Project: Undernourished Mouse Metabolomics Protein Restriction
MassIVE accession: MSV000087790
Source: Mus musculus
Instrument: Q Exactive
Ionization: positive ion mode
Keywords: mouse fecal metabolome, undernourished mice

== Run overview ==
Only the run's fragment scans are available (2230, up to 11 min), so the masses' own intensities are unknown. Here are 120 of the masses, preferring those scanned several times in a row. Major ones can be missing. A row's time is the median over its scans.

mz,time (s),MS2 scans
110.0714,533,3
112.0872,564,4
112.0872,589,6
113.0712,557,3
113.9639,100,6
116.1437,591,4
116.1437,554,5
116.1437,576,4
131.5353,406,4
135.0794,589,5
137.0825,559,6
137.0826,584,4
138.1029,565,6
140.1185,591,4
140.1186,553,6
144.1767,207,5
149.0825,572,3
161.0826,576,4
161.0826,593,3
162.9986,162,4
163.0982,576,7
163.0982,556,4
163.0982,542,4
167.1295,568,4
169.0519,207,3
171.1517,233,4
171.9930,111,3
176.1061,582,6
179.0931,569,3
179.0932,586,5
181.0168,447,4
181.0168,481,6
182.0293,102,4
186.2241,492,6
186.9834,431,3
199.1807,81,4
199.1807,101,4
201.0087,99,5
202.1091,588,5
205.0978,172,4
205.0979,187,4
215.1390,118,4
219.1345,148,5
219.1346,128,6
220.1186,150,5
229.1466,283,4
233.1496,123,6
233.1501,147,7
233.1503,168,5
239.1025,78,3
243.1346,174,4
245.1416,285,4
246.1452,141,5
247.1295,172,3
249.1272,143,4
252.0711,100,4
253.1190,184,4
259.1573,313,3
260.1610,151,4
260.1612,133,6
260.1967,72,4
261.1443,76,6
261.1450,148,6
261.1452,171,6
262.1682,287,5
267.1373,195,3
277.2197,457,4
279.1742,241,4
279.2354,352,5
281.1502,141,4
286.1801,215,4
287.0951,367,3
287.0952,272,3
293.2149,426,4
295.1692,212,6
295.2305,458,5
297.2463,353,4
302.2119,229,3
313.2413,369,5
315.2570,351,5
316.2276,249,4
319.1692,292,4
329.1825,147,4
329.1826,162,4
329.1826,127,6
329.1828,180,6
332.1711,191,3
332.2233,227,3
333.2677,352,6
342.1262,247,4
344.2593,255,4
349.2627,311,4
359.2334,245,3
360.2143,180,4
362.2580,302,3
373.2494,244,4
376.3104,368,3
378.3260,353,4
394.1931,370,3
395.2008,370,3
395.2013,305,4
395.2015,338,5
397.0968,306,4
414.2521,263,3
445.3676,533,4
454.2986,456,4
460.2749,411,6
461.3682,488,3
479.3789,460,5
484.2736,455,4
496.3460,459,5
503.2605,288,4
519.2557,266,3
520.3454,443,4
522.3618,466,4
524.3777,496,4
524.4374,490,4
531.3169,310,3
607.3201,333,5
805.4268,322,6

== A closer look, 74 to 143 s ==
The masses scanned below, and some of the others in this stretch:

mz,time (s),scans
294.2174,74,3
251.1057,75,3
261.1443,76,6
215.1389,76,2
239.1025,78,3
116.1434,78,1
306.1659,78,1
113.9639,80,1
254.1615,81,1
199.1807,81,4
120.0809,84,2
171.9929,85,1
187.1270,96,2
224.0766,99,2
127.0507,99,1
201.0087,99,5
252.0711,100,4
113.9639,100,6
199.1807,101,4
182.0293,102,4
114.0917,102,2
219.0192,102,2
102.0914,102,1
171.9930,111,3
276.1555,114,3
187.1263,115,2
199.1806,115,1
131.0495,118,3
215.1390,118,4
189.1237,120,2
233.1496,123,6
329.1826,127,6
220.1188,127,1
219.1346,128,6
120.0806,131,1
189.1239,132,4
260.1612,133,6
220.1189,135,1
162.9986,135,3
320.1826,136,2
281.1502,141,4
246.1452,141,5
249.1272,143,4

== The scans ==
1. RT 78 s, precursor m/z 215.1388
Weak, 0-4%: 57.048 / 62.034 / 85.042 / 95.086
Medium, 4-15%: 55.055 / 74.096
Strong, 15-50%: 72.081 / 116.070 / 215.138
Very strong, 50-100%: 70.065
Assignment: Ion C10H19N2O3+, likely [M+H]+ of C10H18N2O3; structure open. Class: Carboxylic acids and derivatives.
Peak formulas, by exact mass: 55.055 C4H7+ (loss of C6H12N2O3) | 70.065 C4H8N+ (loss of C6H11NO3) | 72.081 C4H10N+ (loss of C6H9NO3) | 74.096 C4H12N+ (loss of C6H7NO3) | 116.070 C5H10NO2+ (loss of C5H9NO) | 215.138 precursor

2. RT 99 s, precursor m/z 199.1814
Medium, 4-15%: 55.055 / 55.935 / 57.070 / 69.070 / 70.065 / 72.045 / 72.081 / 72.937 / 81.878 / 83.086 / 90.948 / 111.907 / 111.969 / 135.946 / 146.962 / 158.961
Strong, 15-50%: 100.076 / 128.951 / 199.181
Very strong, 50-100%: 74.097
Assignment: Ion C11H23N2O+, likely [M+H]+ of C11H22N2O; structure open.
Structure candidates for C11H22N2O [M+H]+, most likely first: 3-cyclohexyl-1,1-diethylurea, CCN(CC)C(=O)NC1CCCCC1 (20%) | not listed (80%)
Peak formulas, by exact mass: 55.055 C4H7+ (loss of C7H16N2O) | 57.070 C4H9+ (loss of C7H14N2O) | 69.070 C5H9+ (loss of C6H14N2O) | 70.065 C4H8N+ (loss of C7H15NO) | 72.045 C3H6NO+ (loss of C8H17N) | 72.081 C4H10N+ (loss of C7H13NO) | 74.097 C4H12N+ (loss of C7H11NO) | 83.086 C6H11+ (loss of C5H12N2O) | 100.076 C5H10NO+ (loss of C6H13N) | 199.181 precursor

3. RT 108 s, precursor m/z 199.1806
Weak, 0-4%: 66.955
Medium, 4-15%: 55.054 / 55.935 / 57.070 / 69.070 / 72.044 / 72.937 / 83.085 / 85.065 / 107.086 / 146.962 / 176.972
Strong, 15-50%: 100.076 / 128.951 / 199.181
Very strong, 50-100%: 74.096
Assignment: Ion C11H23N2O+, likely [M+H]+ of C11H22N2O; structure open.
Structure candidates for C11H22N2O [M+H]+, most likely first: 3-cyclohexyl-1,1-diethylurea, CCN(CC)C(=O)NC1CCCCC1 (20%) | not listed (80%)
Peak formulas, by exact mass: 55.054 C4H7+ (loss of C7H16N2O) | 57.070 C4H9+ (loss of C7H14N2O) | 69.070 C5H9+ (loss of C6H14N2O) | 72.044 C3H6NO+ (loss of C8H17N) | 74.096 C4H12N+ (loss of C7H11NO) | 83.085 C6H11+ (loss of C5H12N2O) | 85.065 C5H9O+ (loss of C6H14N2) | 100.076 C5H10NO+ (loss of C6H13N) | 107.086 C8H11+ | 199.181 precursor

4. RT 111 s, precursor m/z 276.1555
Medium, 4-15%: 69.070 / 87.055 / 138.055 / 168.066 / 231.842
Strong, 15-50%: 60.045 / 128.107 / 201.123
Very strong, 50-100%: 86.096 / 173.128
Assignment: Ion C11H22N3O5+, likely [M+H]+ of C11H21N3O5; structure open. Class: Carboxylic acids and derivatives.
Structure candidates for C11H21N3O5 [M+H]+, most likely first: Ser-Ile-Gly, CCC(C)C(NC(=O)C(N)CO)C(=O)NCC(=O)O (15%) | Ser-Leu-Gly, CC(C)CC(NC(=O)C(N)CO)C(=O)NCC(=O)O (3%) | not listed (82%)
Peak formulas, by exact mass: 60.045 C2H6NO+ | 69.070 C5H9+ | 86.096 C5H12N+ (loss of C6H10N2O5) | 87.055 C3H7N2O+ (loss of C8H15NO4) | 128.107 C7H14NO+ (loss of C4H8N2O4) | 138.055 C7H8NO2+ | 168.066 C8H10NO3+ | 173.128 C8H17N2O2+ (loss of C3H5NO3) | 201.123 C9H17N2O3+ (loss of C2H5NO2)

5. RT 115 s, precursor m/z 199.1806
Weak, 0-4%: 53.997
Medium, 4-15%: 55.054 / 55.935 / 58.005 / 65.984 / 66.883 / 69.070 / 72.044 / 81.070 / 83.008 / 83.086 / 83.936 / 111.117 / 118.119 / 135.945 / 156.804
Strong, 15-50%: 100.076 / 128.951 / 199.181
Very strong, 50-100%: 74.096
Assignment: Ion C11H23N2O+, likely [M+H]+ of C11H22N2O; structure open.
Structure candidates for C11H22N2O [M+H]+, most likely first: 3-cyclohexyl-1,1-diethylurea, CCN(CC)C(=O)NC1CCCCC1 (20%) | not listed (80%)
Peak formulas, by exact mass: 55.054 C4H7+ (loss of C7H16N2O) | 69.070 C5H9+ (loss of C6H14N2O) | 72.044 C3H6NO+ (loss of C8H17N) | 74.096 C4H12N+ (loss of C7H11NO) | 81.070 C6H9+ (loss of C5H14N2O) | 83.086 C6H11+ (loss of C5H12N2O) | 100.076 C5H10NO+ (loss of C6H13N) | 111.117 C8H15+ (loss of C3H8N2O) | 199.181 precursor

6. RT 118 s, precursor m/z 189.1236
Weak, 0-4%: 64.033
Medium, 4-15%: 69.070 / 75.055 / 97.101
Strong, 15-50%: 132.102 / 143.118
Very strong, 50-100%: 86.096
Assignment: Ion C8H17N2O3+, likely [M+H]+ of C8H16N2O3; structure open.
Structure candidates for C8H16N2O3 [M+H]+, most likely first: Gly-Ile, CCC(C)C(NC(=O)CN)C(=O)O (16%) | Gly-Leu, CC(C)CC(NC(=O)CN)C(=O)O (12%) | not listed (72%)
Peak formulas, by exact mass: 69.070 C5H9+ (loss of C3H8N2O3) | 75.055 C2H7N2O+ (loss of C6H10O2) | 86.096 C5H12N+ (loss of C3H5NO3) | 97.101 C7H13+ (loss of CH4N2O3) | 132.102 C6H14NO2+ (loss of C2H3NO) | 143.118 C7H15N2O+ (loss of CH2O2)

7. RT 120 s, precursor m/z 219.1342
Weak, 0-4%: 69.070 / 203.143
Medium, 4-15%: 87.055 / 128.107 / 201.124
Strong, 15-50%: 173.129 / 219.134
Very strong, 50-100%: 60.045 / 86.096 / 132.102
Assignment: [M+H]+, C9H18N2O4, CC(C)CC(NC(=O)C(N)CO)C(=O)O, Serylleucine [level 2] A positional isomer or stereoisomer could give the same spectrum.
Peak formulas, by exact mass: 60.045 C2H6NO+ (loss of C7H13NO3) | 86.096 C5H12N+ (loss of C4H7NO4) | 87.055 C3H7N2O+ (loss of C6H12O3) | 128.107 C7H14NO+ (loss of C2H5NO3) | 132.102 C6H14NO2+ (loss of C3H5NO2) | 173.129 C8H17N2O2+ (loss of CH2O2) | 201.124 C9H17N2O3+ (loss of H2O) | 219.134 precursor

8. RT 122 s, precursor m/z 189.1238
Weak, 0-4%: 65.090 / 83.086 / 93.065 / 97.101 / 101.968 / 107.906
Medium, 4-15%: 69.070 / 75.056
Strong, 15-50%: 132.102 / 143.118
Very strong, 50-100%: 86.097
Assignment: Ion C8H17N2O3+, likely [M+H]+ of C8H16N2O3; structure open. Class: Carboxylic acids and derivatives.
Structure candidates for C8H16N2O3 [M+H]+, most likely first: Gly-Ile, CCC(C)C(NC(=O)CN)C(=O)O (15%) | Gly-Leu, CC(C)CC(NC(=O)CN)C(=O)O (12%) | not listed (73%)
Peak formulas, by exact mass: 69.070 C5H9+ (loss of C3H8N2O3) | 75.056 C2H7N2O+ (loss of C6H10O2) | 86.097 C5H12N+ (loss of C3H5NO3) | 132.102 C6H14NO2+ (loss of C2H3NO) | 143.118 C7H15N2O+ (loss of CH2O2)

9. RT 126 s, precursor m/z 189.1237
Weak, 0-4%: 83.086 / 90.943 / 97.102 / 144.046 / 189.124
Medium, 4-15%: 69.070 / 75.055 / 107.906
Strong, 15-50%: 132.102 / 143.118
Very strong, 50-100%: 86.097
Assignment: Ion C8H17N2O3+, likely [M+H]+ of C8H16N2O3; structure open. Class: Carboxylic acids and derivatives.
Structure candidates for C8H16N2O3 [M+H]+, most likely first: Gly-Ile, CCC(C)C(NC(=O)CN)C(=O)O (15%) | Gly-Leu, CC(C)CC(NC(=O)CN)C(=O)O (12%) | not listed (73%)
Peak formulas, by exact mass: 69.070 C5H9+ (loss of C3H8N2O3) | 75.055 C2H7N2O+ (loss of C6H10O2) | 86.097 C5H12N+ (loss of C3H5NO3) | 132.102 C6H14NO2+ (loss of C2H3NO) | 143.118 C7H15N2O+ (loss of CH2O2) | 189.124 precursor

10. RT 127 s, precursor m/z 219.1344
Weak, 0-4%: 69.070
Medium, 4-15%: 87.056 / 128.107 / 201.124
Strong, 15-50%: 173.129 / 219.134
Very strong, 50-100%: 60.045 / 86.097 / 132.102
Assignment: [M+H]+, C9H18N2O4, CC(C)CC(NC(=O)C(N)CO)C(=O)O, Serylleucine [level 2] Regioisomers cannot be ruled out by MS2.
Peak formulas, by exact mass: 60.045 C2H6NO+ (loss of C7H13NO3) | 86.097 C5H12N+ (loss of C4H7NO4) | 87.056 C3H7N2O+ (loss of C6H12O3) | 128.107 C7H14NO+ (loss of C2H5NO3) | 132.102 C6H14NO2+ (loss of C3H5NO2) | 173.129 C8H17N2O2+ (loss of CH2O2) | 201.124 C9H17N2O3+ (loss of H2O) | 219.134 precursor

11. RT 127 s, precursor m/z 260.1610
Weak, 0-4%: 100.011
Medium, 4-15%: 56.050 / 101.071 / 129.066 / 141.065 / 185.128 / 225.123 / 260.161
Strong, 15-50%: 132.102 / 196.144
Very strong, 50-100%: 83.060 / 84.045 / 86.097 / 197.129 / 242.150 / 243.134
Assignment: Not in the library, but it fragments like gamma-Glutamylleucine (CC(C)CC(NC(=O)CCC(N)C(=O)O)C(=O)O) offset by -0.9840 = +HN -O. 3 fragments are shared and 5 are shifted. Likely C11H21N3O4, observed as [M+H]+. The formula is firmer than the structure.
Peak formulas, by exact mass: 56.050 C3H6N+ | 83.060 C4H7N2+ (loss of C7H15NO4) | 84.045 C4H6NO+ (loss of C7H16N2O3) | 86.097 C5H12N+ (loss of C6H10N2O4) | 101.071 C4H9N2O+ (loss of C7H13NO3) | 129.066 C5H9N2O2+ (loss of C6H13NO2) | 132.102 C6H14NO2+ (loss of C5H8N2O2) | 141.065 C6H9N2O2+ (loss of C5H13NO2) | 197.129 C10H17N2O2+ (loss of CH5NO2) | 242.150 C11H20N3O3+ (loss of H2O) | 243.134 C11H19N2O4+ (loss of NH3) | 260.161 precursor

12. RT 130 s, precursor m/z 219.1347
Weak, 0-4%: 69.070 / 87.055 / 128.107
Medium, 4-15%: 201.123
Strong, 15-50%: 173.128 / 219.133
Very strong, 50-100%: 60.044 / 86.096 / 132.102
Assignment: Neutral formula C9H18N2O4 ([M+H]+); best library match Serylleucine, SMILES CC(C)CC(NC(=O)C(N)CO)C(=O)O. Isomers are not excluded.
Peak formulas, by exact mass: 60.044 C2H6NO+ (loss of C7H13NO3) | 86.096 C5H12N+ (loss of C4H7NO4) | 87.055 C3H7N2O+ (loss of C6H12O3) | 128.107 C7H14NO+ (loss of C2H5NO3) | 132.102 C6H14NO2+ (loss of C3H5NO2) | 173.128 C8H17N2O2+ (loss of CH2O2) | 201.123 C9H17N2O3+ (loss of H2O) | 219.133 precursor

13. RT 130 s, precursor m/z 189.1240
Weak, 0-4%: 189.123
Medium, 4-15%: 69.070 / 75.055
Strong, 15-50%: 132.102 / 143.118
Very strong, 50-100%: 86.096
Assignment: Ion C8H17N2O3+, likely [M+H]+ of C8H16N2O3; structure open.
Structure candidates for C8H16N2O3 [M+H]+, most likely first: Gly-Ile, CCC(C)C(NC(=O)CN)C(=O)O (16%) | Gly-Leu, CC(C)CC(NC(=O)CN)C(=O)O (12%) | not listed (72%)
Peak formulas, by exact mass: 69.070 C5H9+ (loss of C3H8N2O3) | 75.055 C2H7N2O+ (loss of C6H10O2) | 86.096 C5H12N+ (loss of C3H5NO3) | 132.102 C6H14NO2+ (loss of C2H3NO) | 143.118 C7H15N2O+ (loss of CH2O2) | 189.123 precursor

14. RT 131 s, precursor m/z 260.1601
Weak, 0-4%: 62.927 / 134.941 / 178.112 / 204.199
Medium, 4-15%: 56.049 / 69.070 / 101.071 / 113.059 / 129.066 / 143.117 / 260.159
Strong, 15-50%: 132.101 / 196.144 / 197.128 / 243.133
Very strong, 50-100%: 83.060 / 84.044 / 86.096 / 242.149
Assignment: Ion C11H22N3O4+, likely [M+H]+ of C11H21N3O4; structure open. Class: Carboxylic acids and derivatives.
Structure candidates for C11H21N3O4 [M+H]+, most likely first: Gln-Ile, CCC(C)C(NC(=O)C(N)CCC(N)=O)C(=O)O (10%) | Gln-Leu, CC(C)CC(NC(=O)C(N)CCC(N)=O)C(=O)O (6%) | not listed (84%)
Peak formulas, by exact mass: 56.049 C3H6N+ | 69.070 C5H9+ (loss of C6H13N3O4) | 83.060 C4H7N2+ (loss of C7H15NO4) | 84.044 C4H6NO+ (loss of C7H16N2O3) | 86.096 C5H12N+ (loss of C6H10N2O4) | 101.071 C4H9N2O+ (loss of C7H13NO3) | 129.066 C5H9N2O2+ (loss of C6H13NO2) | 132.101 C6H14NO2+ (loss of C5H8N2O2) | 143.117 C7H15N2O+ (loss of C4H7NO3) | 196.144 C10H18N3O+ (loss of CH2O2 + H2O) | 197.128 C10H17N2O2+ (loss of CH5NO2) | 242.149 C11H20N3O3+ (loss of H2O) | 243.133 C11H19N2O4+ (loss of NH3) | 260.159 precursor

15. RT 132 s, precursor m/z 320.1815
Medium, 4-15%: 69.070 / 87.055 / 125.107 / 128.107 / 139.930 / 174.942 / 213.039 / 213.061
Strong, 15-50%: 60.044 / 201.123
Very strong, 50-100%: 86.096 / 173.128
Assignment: Ion C13H26N3O6+, likely [M+H]+ of C13H25N3O6; structure open.
Structure candidates for C13H25N3O6 [M+H]+, most likely first: Ser-Ile-Thr, CCC(C)C(NC(=O)C(N)CO)C(=O)NC(C(=O)O)C(C)O (43%) | Ser-Leu-Thr, CC(C)CC(NC(=O)C(N)CO)C(=O)NC(C(=O)O)C(C)O (7%) | not listed (50%)
Peak formulas, by exact mass: 60.044 C2H6NO+ | 69.070 C5H9+ | 86.096 C5H12N+ | 87.055 C3H7N2O+ | 125.107 C7H13N2+ (loss of C6H13NO6) | 128.107 C7H14NO+ (loss of C6H12N2O5) | 173.128 C8H17N2O2+ (loss of C5H9NO4) | 201.123 C9H17N2O3+ (loss of C4H9NO3)

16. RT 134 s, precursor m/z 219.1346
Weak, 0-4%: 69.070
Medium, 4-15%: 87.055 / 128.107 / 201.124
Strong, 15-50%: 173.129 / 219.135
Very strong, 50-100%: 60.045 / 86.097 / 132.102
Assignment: C9H18N2O4, seen as [M+H]+. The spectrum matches Serylleucine, CC(C)CC(NC(=O)C(N)CO)C(=O)O (MSI level 2). No standard was run, so an isomer is possible.
Peak formulas, by exact mass: 60.045 C2H6NO+ (loss of C7H13NO3) | 86.097 C5H12N+ (loss of C4H7NO4) | 87.055 C3H7N2O+ (loss of C6H12O3) | 128.107 C7H14NO+ (loss of C2H5NO3) | 132.102 C6H14NO2+ (loss of C3H5NO2) | 173.129 C8H17N2O2+ (loss of CH2O2) | 201.124 C9H17N2O3+ (loss of H2O) | 219.135 precursor

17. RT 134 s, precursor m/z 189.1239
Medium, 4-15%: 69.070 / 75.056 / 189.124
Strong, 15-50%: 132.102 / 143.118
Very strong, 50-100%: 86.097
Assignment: Ion C8H17N2O3+, likely [M+H]+ of C8H16N2O3; structure open.
Structure candidates for C8H16N2O3 [M+H]+, most likely first: Gly-Ile, CCC(C)C(NC(=O)CN)C(=O)O (16%) | Gly-Leu, CC(C)CC(NC(=O)CN)C(=O)O (12%) | not listed (72%)
Peak formulas, by exact mass: 69.070 C5H9+ (loss of C3H8N2O3) | 75.056 C2H7N2O+ (loss of C6H10O2) | 86.097 C5H12N+ (loss of C3H5NO3) | 132.102 C6H14NO2+ (loss of C2H3NO) | 143.118 C7H15N2O+ (loss of CH2O2) | 189.124 precursor

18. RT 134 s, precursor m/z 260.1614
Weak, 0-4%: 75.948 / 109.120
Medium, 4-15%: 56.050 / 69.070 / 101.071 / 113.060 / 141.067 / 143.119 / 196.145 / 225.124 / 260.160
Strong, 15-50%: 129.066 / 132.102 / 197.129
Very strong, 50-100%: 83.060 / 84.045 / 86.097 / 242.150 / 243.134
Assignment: Ion C11H22N3O4+, likely [M+H]+ of C11H21N3O4; structure open.
Structure candidates for C11H21N3O4 [M+H]+, most likely first: Gln-Ile, CCC(C)C(NC(=O)C(N)CCC(N)=O)C(=O)O (10%) | Gln-Leu, CC(C)CC(NC(=O)C(N)CCC(N)=O)C(=O)O (6%) | not listed (84%)
Peak formulas, by exact mass: 56.050 C3H6N+ | 69.070 C5H9+ (loss of C6H13N3O4) | 83.060 C4H7N2+ (loss of C7H15NO4) | 84.045 C4H6NO+ (loss of C7H16N2O3) | 86.097 C5H12N+ (loss of C6H10N2O4) | 101.071 C4H9N2O+ (loss of C7H13NO3) | 113.060 C6H9O2+ (loss of C5H13N3O2) | 129.066 C5H9N2O2+ (loss of C6H13NO2) | 132.102 C6H14NO2+ (loss of C5H8N2O2) | 141.067 C6H9N2O2+ (loss of C5H13NO2) | 143.119 C7H15N2O+ (loss of C4H7NO3) | 196.145 C10H18N3O+ (loss of CH2O2 + H2O) | 197.129 C10H17N2O2+ (loss of CH5NO2) | 225.124 C11H17N2O3+ (loss of H2O + NH3) | 242.150 C11H20N3O3+ (loss of H2O) | 243.134 C11H19N2O4+ (loss of NH3) | 260.160 precursor

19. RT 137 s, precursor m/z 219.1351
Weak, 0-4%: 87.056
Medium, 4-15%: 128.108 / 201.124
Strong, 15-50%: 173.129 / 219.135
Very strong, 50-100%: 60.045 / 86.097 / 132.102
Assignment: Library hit: Serylleucine; C9H18N2O4; [M+H]+; CC(C)CC(NC(=O)C(N)CO)C(=O)O. Regioisomers cannot be ruled out by MS2.
Peak formulas, by exact mass: 60.045 C2H6NO+ (loss of C7H13NO3) | 86.097 C5H12N+ (loss of C4H7NO4) | 87.056 C3H7N2O+ (loss of C6H12O3) | 128.108 C7H14NO+ (loss of C2H5NO3) | 132.102 C6H14NO2+ (loss of C3H5NO2) | 173.129 C8H17N2O2+ (loss of CH2O2) | 201.124 C9H17N2O3+ (loss of H2O) | 219.135 precursor

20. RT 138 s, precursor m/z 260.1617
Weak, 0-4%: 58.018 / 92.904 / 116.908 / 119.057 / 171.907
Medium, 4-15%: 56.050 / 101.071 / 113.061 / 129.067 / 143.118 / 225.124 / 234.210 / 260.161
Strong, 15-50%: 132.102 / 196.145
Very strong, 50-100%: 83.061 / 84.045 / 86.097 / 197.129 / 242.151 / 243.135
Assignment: Ion C11H22N3O4+, likely [M+H]+ of C11H21N3O4; structure open.
Structure candidates for C11H21N3O4 [M+H]+, most likely first: Gln-Ile, CCC(C)C(NC(=O)C(N)CCC(N)=O)C(=O)O (10%) | Gln-Leu, CC(C)CC(NC(=O)C(N)CCC(N)=O)C(=O)O (6%) | not listed (84%)
Peak formulas, by exact mass: 56.050 C3H6N+ | 83.061 C4H7N2+ (loss of C7H15NO4) | 84.045 C4H6NO+ (loss of C7H16N2O3) | 86.097 C5H12N+ (loss of C6H10N2O4) | 101.071 C4H9N2O+ (loss of C7H13NO3) | 113.061 C6H9O2+ (loss of C5H13N3O2) | 129.067 C5H9N2O2+ (loss of C6H13NO2) | 132.102 C6H14NO2+ (loss of C5H8N2O2) | 143.118 C7H15N2O+ (loss of C4H7NO3) | 196.145 C10H18N3O+ (loss of CH2O2 + H2O) | 197.129 C10H17N2O2+ (loss of CH5NO2) | 225.124 C11H17N2O3+ (loss of H2O + NH3) | 242.151 C11H20N3O3+ (loss of H2O) | 243.135 C11H19N2O4+ (loss of NH3) | 260.161 precursor

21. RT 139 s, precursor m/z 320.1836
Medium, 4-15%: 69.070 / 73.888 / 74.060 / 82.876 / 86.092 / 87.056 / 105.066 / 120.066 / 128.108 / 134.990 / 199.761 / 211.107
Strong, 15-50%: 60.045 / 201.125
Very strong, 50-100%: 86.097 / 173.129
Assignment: Ion C13H26N3O6+, likely [M+H]+ of C13H25N3O6; structure open.
Peak formulas, by exact mass: 60.045 C2H6NO+ | 69.070 C5H9+ | 74.060 C3H8NO+ | 86.097 C5H12N+ | 87.056 C3H7N2O+ | 105.066 C3H9N2O2+ | 120.066 C4H10NO3+ | 128.108 C7H14NO+ (loss of C6H12N2O5) | 173.129 C8H17N2O2+ (loss of C5H9NO4) | 201.125 C9H17N2O3+ (loss of C4H9NO3) | 211.107 C10H15N2O3+

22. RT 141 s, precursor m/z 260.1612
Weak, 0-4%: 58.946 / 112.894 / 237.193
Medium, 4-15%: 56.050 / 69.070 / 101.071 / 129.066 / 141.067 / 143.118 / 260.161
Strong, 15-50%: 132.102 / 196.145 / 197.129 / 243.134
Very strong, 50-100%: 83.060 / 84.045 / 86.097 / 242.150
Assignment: Ion C11H22N3O4+, likely [M+H]+ of C11H21N3O4; structure open.
Structure candidates for C11H21N3O4 [M+H]+, most likely first: Gln-Ile, CCC(C)C(NC(=O)C(N)CCC(N)=O)C(=O)O (10%) | Gln-Leu, CC(C)CC(NC(=O)C(N)CCC(N)=O)C(=O)O (6%) | not listed (84%)
Peak formulas, by exact mass: 56.050 C3H6N+ | 69.070 C5H9+ (loss of C6H13N3O4) | 83.060 C4H7N2+ (loss of C7H15NO4) | 84.045 C4H6NO+ (loss of C7H16N2O3) | 86.097 C5H12N+ (loss of C6H10N2O4) | 101.071 C4H9N2O+ (loss of C7H13NO3) | 129.066 C5H9N2O2+ (loss of C6H13NO2) | 132.102 C6H14NO2+ (loss of C5H8N2O2) | 141.067 C6H9N2O2+ (loss of C5H13NO2) | 143.118 C7H15N2O+ (loss of C4H7NO3) | 196.145 C10H18N3O+ (loss of CH2O2 + H2O) | 197.129 C10H17N2O2+ (loss of CH5NO2) | 242.150 C11H20N3O3+ (loss of H2O) | 243.134 C11H19N2O4+ (loss of NH3) | 260.161 precursor

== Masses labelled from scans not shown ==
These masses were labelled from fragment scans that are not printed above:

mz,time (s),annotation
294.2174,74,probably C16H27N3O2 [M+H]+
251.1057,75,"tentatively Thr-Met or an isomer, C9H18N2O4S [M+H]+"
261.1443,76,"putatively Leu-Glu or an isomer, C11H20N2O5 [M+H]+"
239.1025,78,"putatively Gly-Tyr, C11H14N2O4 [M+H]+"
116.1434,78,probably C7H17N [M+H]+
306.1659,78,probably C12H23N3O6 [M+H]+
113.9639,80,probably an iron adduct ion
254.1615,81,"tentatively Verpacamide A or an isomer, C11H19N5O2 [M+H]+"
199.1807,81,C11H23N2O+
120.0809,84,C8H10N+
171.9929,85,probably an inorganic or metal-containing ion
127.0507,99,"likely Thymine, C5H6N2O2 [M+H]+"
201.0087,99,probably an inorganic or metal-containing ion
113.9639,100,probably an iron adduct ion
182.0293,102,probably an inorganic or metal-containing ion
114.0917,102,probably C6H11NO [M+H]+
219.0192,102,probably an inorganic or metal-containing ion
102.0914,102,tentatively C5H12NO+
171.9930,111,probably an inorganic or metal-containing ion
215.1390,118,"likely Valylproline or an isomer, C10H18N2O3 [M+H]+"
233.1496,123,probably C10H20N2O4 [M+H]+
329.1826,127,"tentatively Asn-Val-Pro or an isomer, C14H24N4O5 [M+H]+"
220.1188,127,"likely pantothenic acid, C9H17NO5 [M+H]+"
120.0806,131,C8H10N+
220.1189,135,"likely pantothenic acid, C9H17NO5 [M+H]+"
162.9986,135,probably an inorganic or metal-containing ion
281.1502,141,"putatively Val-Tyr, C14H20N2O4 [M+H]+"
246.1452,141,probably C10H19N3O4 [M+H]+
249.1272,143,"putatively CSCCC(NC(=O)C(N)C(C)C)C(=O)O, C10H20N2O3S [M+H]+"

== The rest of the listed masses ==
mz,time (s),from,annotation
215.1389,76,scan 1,probably C10H18N2O3 [M+H]+
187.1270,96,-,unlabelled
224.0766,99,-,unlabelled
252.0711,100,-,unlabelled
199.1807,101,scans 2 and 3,probably C11H22N2O [M+H]+
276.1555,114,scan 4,probably C11H21N3O5 [M+H]+
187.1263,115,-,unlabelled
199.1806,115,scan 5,probably C11H22N2O [M+H]+
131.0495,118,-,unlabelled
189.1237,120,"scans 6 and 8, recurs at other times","probably C8H16N2O3 [M+H]+ (perhaps background, or a peak's tail)"
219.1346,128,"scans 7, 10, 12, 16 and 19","putatively Serylleucine or an isomer, C9H18N2O4 [M+H]+"
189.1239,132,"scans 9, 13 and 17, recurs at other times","probably C8H16N2O3 [M+H]+ (perhaps background, or a peak's tail)"
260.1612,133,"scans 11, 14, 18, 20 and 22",probably C11H21N3O4 [M+H]+
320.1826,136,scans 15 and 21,probably C13H25N3O6 [M+H]+